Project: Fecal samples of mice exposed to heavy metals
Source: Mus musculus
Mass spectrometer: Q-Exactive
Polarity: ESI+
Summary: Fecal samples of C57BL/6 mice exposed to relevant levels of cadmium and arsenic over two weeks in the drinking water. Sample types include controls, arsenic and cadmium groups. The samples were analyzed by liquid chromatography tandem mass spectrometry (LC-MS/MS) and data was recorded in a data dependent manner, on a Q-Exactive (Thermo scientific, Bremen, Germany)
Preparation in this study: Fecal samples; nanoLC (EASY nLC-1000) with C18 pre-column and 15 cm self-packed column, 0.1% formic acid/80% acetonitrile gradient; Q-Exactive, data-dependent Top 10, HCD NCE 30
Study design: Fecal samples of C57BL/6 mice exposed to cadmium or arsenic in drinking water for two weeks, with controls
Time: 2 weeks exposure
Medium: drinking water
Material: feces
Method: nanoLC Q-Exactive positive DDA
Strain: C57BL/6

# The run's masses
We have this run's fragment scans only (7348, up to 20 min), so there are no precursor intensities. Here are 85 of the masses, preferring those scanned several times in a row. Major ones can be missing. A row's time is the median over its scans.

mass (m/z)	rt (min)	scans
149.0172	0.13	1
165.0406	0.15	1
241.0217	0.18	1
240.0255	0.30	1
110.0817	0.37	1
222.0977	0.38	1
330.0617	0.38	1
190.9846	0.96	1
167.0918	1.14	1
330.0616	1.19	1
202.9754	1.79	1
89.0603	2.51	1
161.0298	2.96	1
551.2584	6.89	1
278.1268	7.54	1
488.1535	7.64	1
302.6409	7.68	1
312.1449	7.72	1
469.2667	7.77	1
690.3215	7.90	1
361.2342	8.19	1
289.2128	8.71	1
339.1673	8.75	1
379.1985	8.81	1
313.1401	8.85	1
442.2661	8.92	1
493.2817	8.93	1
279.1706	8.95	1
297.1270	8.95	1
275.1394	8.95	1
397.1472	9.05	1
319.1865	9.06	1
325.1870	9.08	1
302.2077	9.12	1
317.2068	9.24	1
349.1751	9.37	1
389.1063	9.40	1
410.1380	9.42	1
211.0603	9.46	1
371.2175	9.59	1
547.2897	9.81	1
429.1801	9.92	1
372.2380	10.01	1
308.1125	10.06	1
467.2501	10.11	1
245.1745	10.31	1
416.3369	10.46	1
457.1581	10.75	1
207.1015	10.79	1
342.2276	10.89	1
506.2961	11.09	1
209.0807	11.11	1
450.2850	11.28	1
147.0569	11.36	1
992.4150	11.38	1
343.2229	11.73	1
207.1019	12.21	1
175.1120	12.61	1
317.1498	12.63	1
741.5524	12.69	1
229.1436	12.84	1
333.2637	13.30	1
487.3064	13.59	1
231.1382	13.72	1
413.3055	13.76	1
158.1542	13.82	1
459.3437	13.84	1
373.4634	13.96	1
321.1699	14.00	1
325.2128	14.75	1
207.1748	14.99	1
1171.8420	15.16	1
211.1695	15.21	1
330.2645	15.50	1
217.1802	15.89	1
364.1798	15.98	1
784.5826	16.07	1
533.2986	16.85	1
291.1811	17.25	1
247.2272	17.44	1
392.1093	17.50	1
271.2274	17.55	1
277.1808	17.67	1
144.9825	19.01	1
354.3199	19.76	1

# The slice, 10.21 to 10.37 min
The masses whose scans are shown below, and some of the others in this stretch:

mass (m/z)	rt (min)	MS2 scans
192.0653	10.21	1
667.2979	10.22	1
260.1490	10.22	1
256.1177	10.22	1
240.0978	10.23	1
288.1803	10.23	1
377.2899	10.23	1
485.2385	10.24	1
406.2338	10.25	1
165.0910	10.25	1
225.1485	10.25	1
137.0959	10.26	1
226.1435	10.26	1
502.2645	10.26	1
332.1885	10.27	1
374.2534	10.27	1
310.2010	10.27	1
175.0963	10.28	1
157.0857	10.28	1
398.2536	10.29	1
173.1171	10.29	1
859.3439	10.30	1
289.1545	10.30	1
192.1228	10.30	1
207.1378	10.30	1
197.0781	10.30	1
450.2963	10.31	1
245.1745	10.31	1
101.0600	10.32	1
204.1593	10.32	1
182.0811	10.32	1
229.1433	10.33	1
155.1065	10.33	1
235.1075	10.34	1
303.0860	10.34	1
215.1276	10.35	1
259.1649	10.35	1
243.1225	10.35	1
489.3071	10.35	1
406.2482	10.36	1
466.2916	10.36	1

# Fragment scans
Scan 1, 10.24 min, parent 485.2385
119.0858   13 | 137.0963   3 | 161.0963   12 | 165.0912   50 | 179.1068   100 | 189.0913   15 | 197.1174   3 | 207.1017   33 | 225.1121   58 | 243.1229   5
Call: Ion formula C24H37O10+; adduct and structure open.
Peak assignments:
- 119.0858 C9H11+
- 161.0963 C11H13O+
- 165.0912 C10H13O2+
- 179.1068 C11H15O2+
- 189.0913 C12H13O2+
- 207.1017 C12H15O3+
- 225.1121 C12H17O4+
- 243.1229 C12H19O5+

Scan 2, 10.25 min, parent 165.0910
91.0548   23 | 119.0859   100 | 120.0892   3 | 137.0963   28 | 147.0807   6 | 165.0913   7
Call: Ion formula C10H13O2+; adduct and structure open.
Peak assignments:
- 91.0548 C7H7+
- 119.0859 C9H11+
- 137.0963 C9H13O+
- 147.0807 C10H11O+
- 165.0913 C10H13O2+ precursor

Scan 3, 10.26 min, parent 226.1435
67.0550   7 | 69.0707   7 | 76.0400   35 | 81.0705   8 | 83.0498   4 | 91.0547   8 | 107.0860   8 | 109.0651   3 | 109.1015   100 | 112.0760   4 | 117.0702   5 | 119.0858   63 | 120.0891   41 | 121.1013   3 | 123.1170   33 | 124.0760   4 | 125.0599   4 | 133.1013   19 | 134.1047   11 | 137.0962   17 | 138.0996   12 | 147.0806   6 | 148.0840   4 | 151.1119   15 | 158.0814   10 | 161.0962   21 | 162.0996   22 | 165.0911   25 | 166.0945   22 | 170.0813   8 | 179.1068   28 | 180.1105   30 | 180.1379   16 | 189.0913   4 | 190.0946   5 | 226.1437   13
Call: Ion C12H20NO3+, likely [M+H]+ of C12H19NO3; structure open. Class: Carboxylic acids and derivatives.
Peak assignments:
- 67.0550 C5H7+
- 69.0707 C5H9+
- 76.0400 C2H6NO2+
- 81.0705 C6H9+
- 83.0498 C5H7O+
- 91.0547 C7H7+
- 107.0860 C8H11+
- 109.1015 C8H13+
- 117.0702 C9H9+
- 119.0858 C9H11+
- 123.1170 C9H15+
- 125.0599 C7H9O2+
- 133.1013 C10H13+
- 137.0962 C9H13O+
- 147.0806 C10H11O+
- 151.1119 C10H15O+
- 158.0814 C7H12NO3+
- 161.0962 C11H13O+
- 165.0911 C10H13O2+
- 170.0813 C8H12NO3+
- 179.1068 C11H15O2+
- 226.1437 C12H20NO3+ precursor

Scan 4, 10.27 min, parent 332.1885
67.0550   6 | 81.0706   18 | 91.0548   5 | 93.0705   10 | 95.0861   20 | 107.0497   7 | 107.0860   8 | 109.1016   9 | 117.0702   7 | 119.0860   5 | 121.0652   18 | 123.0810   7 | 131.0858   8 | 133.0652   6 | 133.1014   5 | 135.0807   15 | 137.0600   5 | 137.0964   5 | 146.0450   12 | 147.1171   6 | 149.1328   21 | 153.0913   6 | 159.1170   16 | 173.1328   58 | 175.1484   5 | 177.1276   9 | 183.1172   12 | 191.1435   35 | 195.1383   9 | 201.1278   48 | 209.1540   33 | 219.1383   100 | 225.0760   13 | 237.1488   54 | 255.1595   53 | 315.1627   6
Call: Ion formula C16H30NO4S+; adduct and structure open.
Peak assignments:
- 67.0550 C5H7+
- 81.0706 C6H9+
- 91.0548 C7H7+
- 93.0705 C7H9+
- 95.0861 C7H11+
- 107.0497 C7H7O+
- 107.0860 C8H11+
- 109.1016 C8H13+
- 117.0702 C9H9+
- 119.0860 C9H11+
- 121.0652 C8H9O+
- 123.0810 C8H11O+
- 131.0858 C10H11+
- 133.0652 C9H9O+
- 133.1014 C10H13+
- 135.0807 C9H11O+
- 137.0600 C8H9O2+
- 137.0964 C9H13O+
- 147.1171 C11H15+
- 149.1328 C11H17+
- 153.0913 C9H13O2+
- 159.1170 C12H15+
- 173.1328 C13H17+
- 175.1484 C13H19+
- 177.1276 C12H17O+
- 183.1172 C14H15+
- 191.1435 C13H19O+
- 195.1383 C12H19O2+
- 201.1278 C14H17O+
- 209.1540 C13H21O2+
- 219.1383 C14H19O2+
- 237.1488 C14H21O3+
- 255.1595 C14H23O4+
- 315.1627 C16H27O4S+

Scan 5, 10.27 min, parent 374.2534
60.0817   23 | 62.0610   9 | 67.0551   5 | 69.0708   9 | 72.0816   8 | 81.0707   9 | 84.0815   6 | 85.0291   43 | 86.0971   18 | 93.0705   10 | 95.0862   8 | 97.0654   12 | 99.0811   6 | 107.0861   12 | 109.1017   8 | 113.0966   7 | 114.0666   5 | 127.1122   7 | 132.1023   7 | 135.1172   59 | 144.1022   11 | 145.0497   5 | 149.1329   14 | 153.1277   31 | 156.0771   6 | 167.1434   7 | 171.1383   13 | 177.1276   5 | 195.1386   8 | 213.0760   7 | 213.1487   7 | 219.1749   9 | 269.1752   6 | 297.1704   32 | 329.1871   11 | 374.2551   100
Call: Fragments are those of a acylcarnitine. Mass fits CAR 12:1;O2, C19H35NO6, as [M+H]+.
Peak assignments:
- 60.0817 C3H10N+
- 62.0610 C2H8NO+
- 67.0551 C5H7+
- 69.0708 C5H9+
- 72.0816 C4H10N+
- 81.0707 C6H9+
- 84.0815 C5H10N+
- 85.0291 C4H5O2+
- 86.0971 C5H12N+
- 93.0705 C7H9+
- 95.0862 C7H11+
- 97.0654 C6H9O+
- 99.0811 C6H11O+
- 107.0861 C8H11+
- 109.1017 C8H13+
- 113.0966 C7H13O+
- 127.1122 C8H15O+
- 132.1023 C6H14NO2+
- 135.1172 C10H15+
- 144.1022 C7H14NO2+
- 145.0497 C6H9O4+
- 149.1329 C11H17+
- 153.1277 C10H17O+
- 167.1434 C11H19O+
- 171.1383 C10H19O2+
- 177.1276 C12H17O+
- 195.1386 C12H19O2+
- 213.1487 C12H21O3+
- 269.1752 C15H25O4+
- 297.1704 C16H25O5+
- 374.2551 C19H36NO6+ precursor

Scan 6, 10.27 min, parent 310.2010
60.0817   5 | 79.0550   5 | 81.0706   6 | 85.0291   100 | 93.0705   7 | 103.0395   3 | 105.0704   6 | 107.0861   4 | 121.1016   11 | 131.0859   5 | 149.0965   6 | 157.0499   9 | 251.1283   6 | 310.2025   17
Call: CAR 10:3, C17H27NO4, [M+H]+; acylcarnitine by its class-specific fragments.
Peak assignments:
- 60.0817 C3H10N+
- 79.0550 C6H7+
- 81.0706 C6H9+
- 85.0291 C4H5O2+
- 93.0705 C7H9+
- 105.0704 C8H9+
- 107.0861 C8H11+
- 121.1016 C9H13+
- 131.0859 C10H11+
- 149.0965 C10H13O+
- 157.0499 C7H9O4+
- 251.1283 C14H19O4+
- 310.2025 C17H28NO4+ precursor

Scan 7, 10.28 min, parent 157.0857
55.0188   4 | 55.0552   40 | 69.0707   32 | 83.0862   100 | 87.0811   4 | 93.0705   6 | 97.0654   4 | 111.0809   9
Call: Ion formula C8H13O3+; adduct and structure open. Possibly formed in the source.
Peak assignments:
- 55.0188 C3H3O+
- 55.0552 C4H7+
- 69.0707 C5H9+
- 83.0862 C6H11+
- 93.0705 C7H9+
- 97.0654 C6H9O+
- 111.0809 C7H11O+

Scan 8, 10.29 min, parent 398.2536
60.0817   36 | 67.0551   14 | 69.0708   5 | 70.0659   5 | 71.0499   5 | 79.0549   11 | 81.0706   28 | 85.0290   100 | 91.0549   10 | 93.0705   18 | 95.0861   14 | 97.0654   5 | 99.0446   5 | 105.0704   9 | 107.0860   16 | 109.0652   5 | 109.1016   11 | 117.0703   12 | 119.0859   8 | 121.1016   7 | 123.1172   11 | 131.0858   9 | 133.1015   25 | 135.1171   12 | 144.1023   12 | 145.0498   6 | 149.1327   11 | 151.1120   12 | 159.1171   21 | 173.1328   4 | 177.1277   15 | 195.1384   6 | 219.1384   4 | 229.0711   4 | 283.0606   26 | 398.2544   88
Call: CAR 14:3;O2, C21H35NO6, [M+H]+; acylcarnitine by its class-specific fragments. Only the carbons, unsaturation and extra oxygens of the chain are known.
Peak assignments:
- 60.0817 C3H10N+
- 67.0551 C5H7+
- 69.0708 C5H9+
- 70.0659 C4H8N+
- 71.0499 C4H7O+
- 79.0549 C6H7+
- 81.0706 C6H9+
- 85.0290 C4H5O2+
- 91.0549 C7H7+
- 93.0705 C7H9+
- 95.0861 C7H11+
- 97.0654 C6H9O+
- 99.0446 C5H7O2+
- 105.0704 C8H9+
- 107.0860 C8H11+
- 109.0652 C7H9O+
- 109.1016 C8H13+
- 117.0703 C9H9+
- 119.0859 C9H11+
- 121.1016 C9H13+
- 123.1172 C9H15+
- 131.0858 C10H11+
- 133.1015 C10H13+
- 135.1171 C10H15+
- 144.1023 C7H14NO2+
- 145.0498 C6H9O4+
- 149.1327 C11H17+
- 151.1120 C10H15O+
- 159.1171 C12H15+
- 173.1328 C13H17+
- 177.1277 C12H17O+
- 195.1384 C12H19O2+
- 229.0711 C10H13O6+
- 398.2544 C21H36NO6+ precursor

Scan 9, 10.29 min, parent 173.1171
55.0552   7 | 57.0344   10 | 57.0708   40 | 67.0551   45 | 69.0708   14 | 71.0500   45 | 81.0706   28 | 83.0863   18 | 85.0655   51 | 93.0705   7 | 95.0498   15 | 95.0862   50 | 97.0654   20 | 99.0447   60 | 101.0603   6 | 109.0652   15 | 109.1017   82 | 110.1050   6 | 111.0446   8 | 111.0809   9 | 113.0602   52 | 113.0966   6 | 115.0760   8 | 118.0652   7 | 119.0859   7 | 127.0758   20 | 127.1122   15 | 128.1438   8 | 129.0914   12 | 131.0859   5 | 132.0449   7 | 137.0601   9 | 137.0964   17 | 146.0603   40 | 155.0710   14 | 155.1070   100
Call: Ion C9H17O3+, likely [M+H]+ of C9H16O3; structure open.
Peak assignments:
- 55.0552 C4H7+
- 57.0344 C3H5O+
- 57.0708 C4H9+
- 67.0551 C5H7+
- 69.0708 C5H9+
- 71.0500 C4H7O+
- 81.0706 C6H9+
- 83.0863 C6H11+
- 85.0655 C5H9O+
- 93.0705 C7H9+
- 95.0498 C6H7O+
- 95.0862 C7H11+
- 97.0654 C6H9O+
- 99.0447 C5H7O2+
- 101.0603 C5H9O2+
- 109.0652 C7H9O+
- 109.1017 C8H13+
- 111.0446 C6H7O2+
- 111.0809 C7H11O+
- 113.0602 C6H9O2+
- 113.0966 C7H13O+
- 115.0760 C6H11O2+
- 119.0859 C9H11+
- 127.0758 C7H11O2+
- 127.1122 C8H15O+
- 129.0914 C7H13O2+
- 137.0964 C9H13O+
- 155.1070 C9H15O2+

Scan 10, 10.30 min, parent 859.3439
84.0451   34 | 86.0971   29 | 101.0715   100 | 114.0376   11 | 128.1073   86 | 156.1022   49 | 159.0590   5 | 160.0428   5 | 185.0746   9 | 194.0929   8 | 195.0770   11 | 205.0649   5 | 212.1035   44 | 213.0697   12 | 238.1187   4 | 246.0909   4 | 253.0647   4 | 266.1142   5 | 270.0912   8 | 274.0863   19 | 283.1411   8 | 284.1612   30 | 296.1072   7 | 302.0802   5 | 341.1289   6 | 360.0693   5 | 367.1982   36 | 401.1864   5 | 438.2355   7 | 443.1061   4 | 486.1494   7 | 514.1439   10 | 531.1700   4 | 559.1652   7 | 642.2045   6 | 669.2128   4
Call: By mass alone: 101.0715 C4H9N2O+, 86.0971 C5H12N+, 84.0451 C4H6NO+. Formula: undetermined. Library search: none.

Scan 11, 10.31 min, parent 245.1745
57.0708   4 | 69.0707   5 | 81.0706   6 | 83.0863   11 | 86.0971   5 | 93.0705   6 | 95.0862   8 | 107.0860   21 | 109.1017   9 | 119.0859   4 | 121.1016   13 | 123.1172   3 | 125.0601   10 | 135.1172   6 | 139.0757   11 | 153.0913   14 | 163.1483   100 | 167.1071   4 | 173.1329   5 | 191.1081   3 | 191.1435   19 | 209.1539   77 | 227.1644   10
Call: Ion C13H25O4+, likely [M+H]+ of C13H24O4; structure open.
Peak assignments:
- 69.0707 C5H9+
- 81.0706 C6H9+
- 83.0863 C6H11+
- 93.0705 C7H9+
- 95.0862 C7H11+
- 107.0860 C8H11+
- 109.1017 C8H13+
- 119.0859 C9H11+
- 121.1016 C9H13+
- 125.0601 C7H9O2+
- 135.1172 C10H15+
- 163.1483 C12H19+
- 167.1071 C10H15O2+
- 173.1329 C13H17+
- 191.1435 C13H19O+
- 209.1539 C13H21O2+
- 227.1644 C13H23O3+

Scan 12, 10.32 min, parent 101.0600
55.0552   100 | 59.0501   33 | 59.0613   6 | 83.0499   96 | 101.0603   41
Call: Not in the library, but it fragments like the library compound (Cc1cc(O)c(C)o1) offset by -12.0000 = -C. Formula C5H8O2, [M+H]+. The scaffold is a hypothesis.
Peak assignments:
- 55.0552 C4H7+
- 59.0501 C3H7O+
- 83.0499 C5H7O+
- 101.0603 C5H9O2+ precursor

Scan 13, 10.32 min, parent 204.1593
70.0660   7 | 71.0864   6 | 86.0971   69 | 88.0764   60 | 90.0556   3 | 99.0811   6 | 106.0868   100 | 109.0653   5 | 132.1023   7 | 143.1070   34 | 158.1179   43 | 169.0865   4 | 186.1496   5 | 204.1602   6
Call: Ion formula C10H22NO3+; adduct and structure open. Class: Fatty Acyls.
Peak assignments:
- 70.0660 C4H8N+
- 71.0864 C5H11+
- 86.0971 C5H12N+
- 88.0764 C4H10NO+
- 99.0811 C6H11O+
- 106.0868 C4H12NO2+
- 109.0653 C7H9O+
- 132.1023 C6H14NO2+
- 143.1070 C8H15O2+
- 158.1179 C8H16NO2+
- 186.1496 C10H20NO2+
- 204.1602 C10H22NO3+ precursor

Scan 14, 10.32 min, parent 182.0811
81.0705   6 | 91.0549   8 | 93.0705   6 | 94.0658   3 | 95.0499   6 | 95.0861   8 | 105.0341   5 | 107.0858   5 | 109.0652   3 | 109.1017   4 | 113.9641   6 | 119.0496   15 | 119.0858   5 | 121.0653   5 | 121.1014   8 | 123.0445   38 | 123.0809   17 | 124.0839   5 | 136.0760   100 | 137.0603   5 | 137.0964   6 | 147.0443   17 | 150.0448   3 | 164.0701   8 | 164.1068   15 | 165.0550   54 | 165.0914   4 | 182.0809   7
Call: C9H11NO3, [M+H]+: Tyrosine or an isomer (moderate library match). NC(Cc1ccc(O)cc1)C(=O)O. Belongs to Organic acids and derivatives / Carboxylic acids and derivatives.
Peak assignments:
- 91.0549 C7H7+
- 95.0499 C6H7O+
- 119.0496 C8H7O+
- 121.0653 C8H9O+
- 123.0445 C7H7O2+
- 136.0760 C8H10NO+
- 137.0603 C8H9O2+
- 147.0443 C9H7O2+
- 165.0550 C9H9O3+
- 182.0809 C9H12NO3+ precursor

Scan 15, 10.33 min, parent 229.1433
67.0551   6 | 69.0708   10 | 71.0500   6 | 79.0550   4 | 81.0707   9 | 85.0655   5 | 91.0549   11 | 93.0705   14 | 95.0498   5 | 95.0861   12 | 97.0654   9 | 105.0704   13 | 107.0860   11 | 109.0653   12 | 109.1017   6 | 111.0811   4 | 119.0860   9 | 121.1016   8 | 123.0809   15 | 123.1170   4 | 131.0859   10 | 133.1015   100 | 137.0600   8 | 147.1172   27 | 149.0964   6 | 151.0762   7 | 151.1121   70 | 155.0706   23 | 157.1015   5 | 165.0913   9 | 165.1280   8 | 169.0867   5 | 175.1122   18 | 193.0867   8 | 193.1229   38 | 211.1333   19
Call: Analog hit: 12-hydroxyjasmonic acid | O=C(O)CC1CCC(=O)C1CC=CCCO | [M+H]+ | delta +2.0157 | +H2. So [M+H]+ of C12H20O4. The scaffold is a hypothesis.
Peak assignments:
- 79.0550 C6H7+
- 81.0707 C6H9+
- 85.0655 C5H9O+
- 91.0549 C7H7+
- 93.0705 C7H9+
- 95.0498 C6H7O+
- 95.0861 C7H11+
- 97.0654 C6H9O+
- 105.0704 C8H9+
- 107.0860 C8H11+
- 109.0653 C7H9O+
- 109.1017 C8H13+
- 111.0811 C7H11O+
- 119.0860 C9H11+
- 121.1016 C9H13+
- 123.0809 C8H11O+
- 123.1170 C9H15+
- 131.0859 C10H11+
- 133.1015 C10H13+
- 147.1172 C11H15+
- 149.0964 C10H13O+
- 151.0762 C9H11O2+
- 151.1121 C10H15O+
- 155.0706 C8H11O3+
- 165.0913 C10H13O2+
- 165.1280 C11H17O+
- 169.0867 C9H13O3+
- 175.1122 C12H15O+
- 193.1229 C12H17O2+
- 211.1333 C12H19O3+

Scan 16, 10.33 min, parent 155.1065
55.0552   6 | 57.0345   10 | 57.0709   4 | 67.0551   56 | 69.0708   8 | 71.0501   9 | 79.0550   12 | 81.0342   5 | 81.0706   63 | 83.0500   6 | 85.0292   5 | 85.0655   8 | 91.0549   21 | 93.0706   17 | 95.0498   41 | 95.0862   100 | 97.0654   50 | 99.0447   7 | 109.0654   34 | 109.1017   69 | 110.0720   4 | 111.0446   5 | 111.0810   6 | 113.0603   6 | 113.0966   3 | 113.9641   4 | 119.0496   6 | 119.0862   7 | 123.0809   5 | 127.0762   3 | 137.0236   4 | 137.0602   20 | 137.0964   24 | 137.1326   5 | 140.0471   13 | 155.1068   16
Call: Ion formula C9H15O2+; adduct and structure open.
Peak assignments:
- 55.0552 C4H7+
- 57.0345 C3H5O+
- 57.0709 C4H9+
- 67.0551 C5H7+
- 69.0708 C5H9+
- 71.0501 C4H7O+
- 79.0550 C6H7+
- 81.0342 C5H5O+
- 81.0706 C6H9+
- 83.0500 C5H7O+
- 85.0292 C4H5O2+
- 85.0655 C5H9O+
- 91.0549 C7H7+
- 93.0706 C7H9+
- 95.0498 C6H7O+
- 95.0862 C7H11+
- 97.0654 C6H9O+
- 99.0447 C5H7O2+
- 109.0654 C7H9O+
- 109.1017 C8H13+
- 111.0446 C6H7O2+
- 111.0810 C7H11O+
- 113.0603 C6H9O2+
- 119.0862 C9H11+
- 123.0809 C8H11O+
- 137.0964 C9H13O+
- 155.1068 C9H15O2+ precursor

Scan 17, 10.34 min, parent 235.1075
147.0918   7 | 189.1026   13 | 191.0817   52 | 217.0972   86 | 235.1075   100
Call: Ion formula C12H15N2O3+; adduct and structure open.
Peak assignments:
- 147.0918 C9H11N2+
- 189.1026 C11H13N2O+
- 191.0817 C10H11N2O2+
- 217.0972 C12H13N2O2+
- 235.1075 C12H15N2O3+ precursor

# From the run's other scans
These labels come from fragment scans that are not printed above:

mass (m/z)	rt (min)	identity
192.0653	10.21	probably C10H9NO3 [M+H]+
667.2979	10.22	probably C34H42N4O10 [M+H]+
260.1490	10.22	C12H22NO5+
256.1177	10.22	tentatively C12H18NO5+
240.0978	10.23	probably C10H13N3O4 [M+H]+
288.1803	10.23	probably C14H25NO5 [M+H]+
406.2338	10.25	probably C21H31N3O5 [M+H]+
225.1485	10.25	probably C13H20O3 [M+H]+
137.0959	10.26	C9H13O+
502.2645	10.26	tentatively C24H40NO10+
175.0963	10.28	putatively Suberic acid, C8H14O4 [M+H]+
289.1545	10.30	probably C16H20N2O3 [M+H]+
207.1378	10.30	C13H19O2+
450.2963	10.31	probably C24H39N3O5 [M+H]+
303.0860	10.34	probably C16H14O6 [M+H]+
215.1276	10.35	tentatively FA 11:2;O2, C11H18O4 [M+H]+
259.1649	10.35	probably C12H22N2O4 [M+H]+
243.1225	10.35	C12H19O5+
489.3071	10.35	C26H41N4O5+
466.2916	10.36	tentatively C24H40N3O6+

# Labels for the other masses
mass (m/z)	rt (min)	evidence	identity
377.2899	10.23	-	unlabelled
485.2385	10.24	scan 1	C24H37O10+
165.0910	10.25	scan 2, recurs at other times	C10H13O2+ (perhaps background, or a peak's tail)
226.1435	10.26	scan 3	probably C12H19NO3 [M+H]+
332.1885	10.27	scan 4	C16H30NO4S+
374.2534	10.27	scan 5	CAR 12:1;O2, C19H35NO6 [M+H]+, though it lies in a PEG-type series
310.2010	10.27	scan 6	CAR 10:3, C17H27NO4 [M+H]+
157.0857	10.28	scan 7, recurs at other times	C8H13O3+ (perhaps background, or a peak's tail)
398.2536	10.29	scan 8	CAR 14:3;O2, C21H35NO6 [M+H]+
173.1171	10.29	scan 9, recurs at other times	probably C9H16O3 [M+H]+ (perhaps background, or a peak's tail)
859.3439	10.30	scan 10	unlabelled
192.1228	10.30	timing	probably [M+NH4]+ of the molecule that gives 175.0963 (putatively Suberic acid)
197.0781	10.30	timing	probably [M+Na]+ of the molecule that gives 175.0963 (putatively Suberic acid)
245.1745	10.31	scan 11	probably C13H24O4 [M+H]+
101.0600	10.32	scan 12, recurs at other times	probably C5H8O2 [M+H]+ (perhaps background, or a peak's tail)
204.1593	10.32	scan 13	C10H22NO3+
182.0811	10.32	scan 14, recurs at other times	tentatively Tyrosine or an isomer, C9H11NO3 [M+H]+ (perhaps background, or a peak's tail)
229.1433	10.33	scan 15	probably C12H20O4 [M+H]+
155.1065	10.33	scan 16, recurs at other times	C9H15O2+ (perhaps background, or a peak's tail)
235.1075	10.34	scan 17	C12H15N2O3+
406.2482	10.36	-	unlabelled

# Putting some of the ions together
- At 10.28 min, 3 masses probably come from one molecule, putatively Suberic acid (C8H14O4): 175.0963 [M+H]+, 197.0781 [M+Na]+ and 192.1228 [M+NH4]+.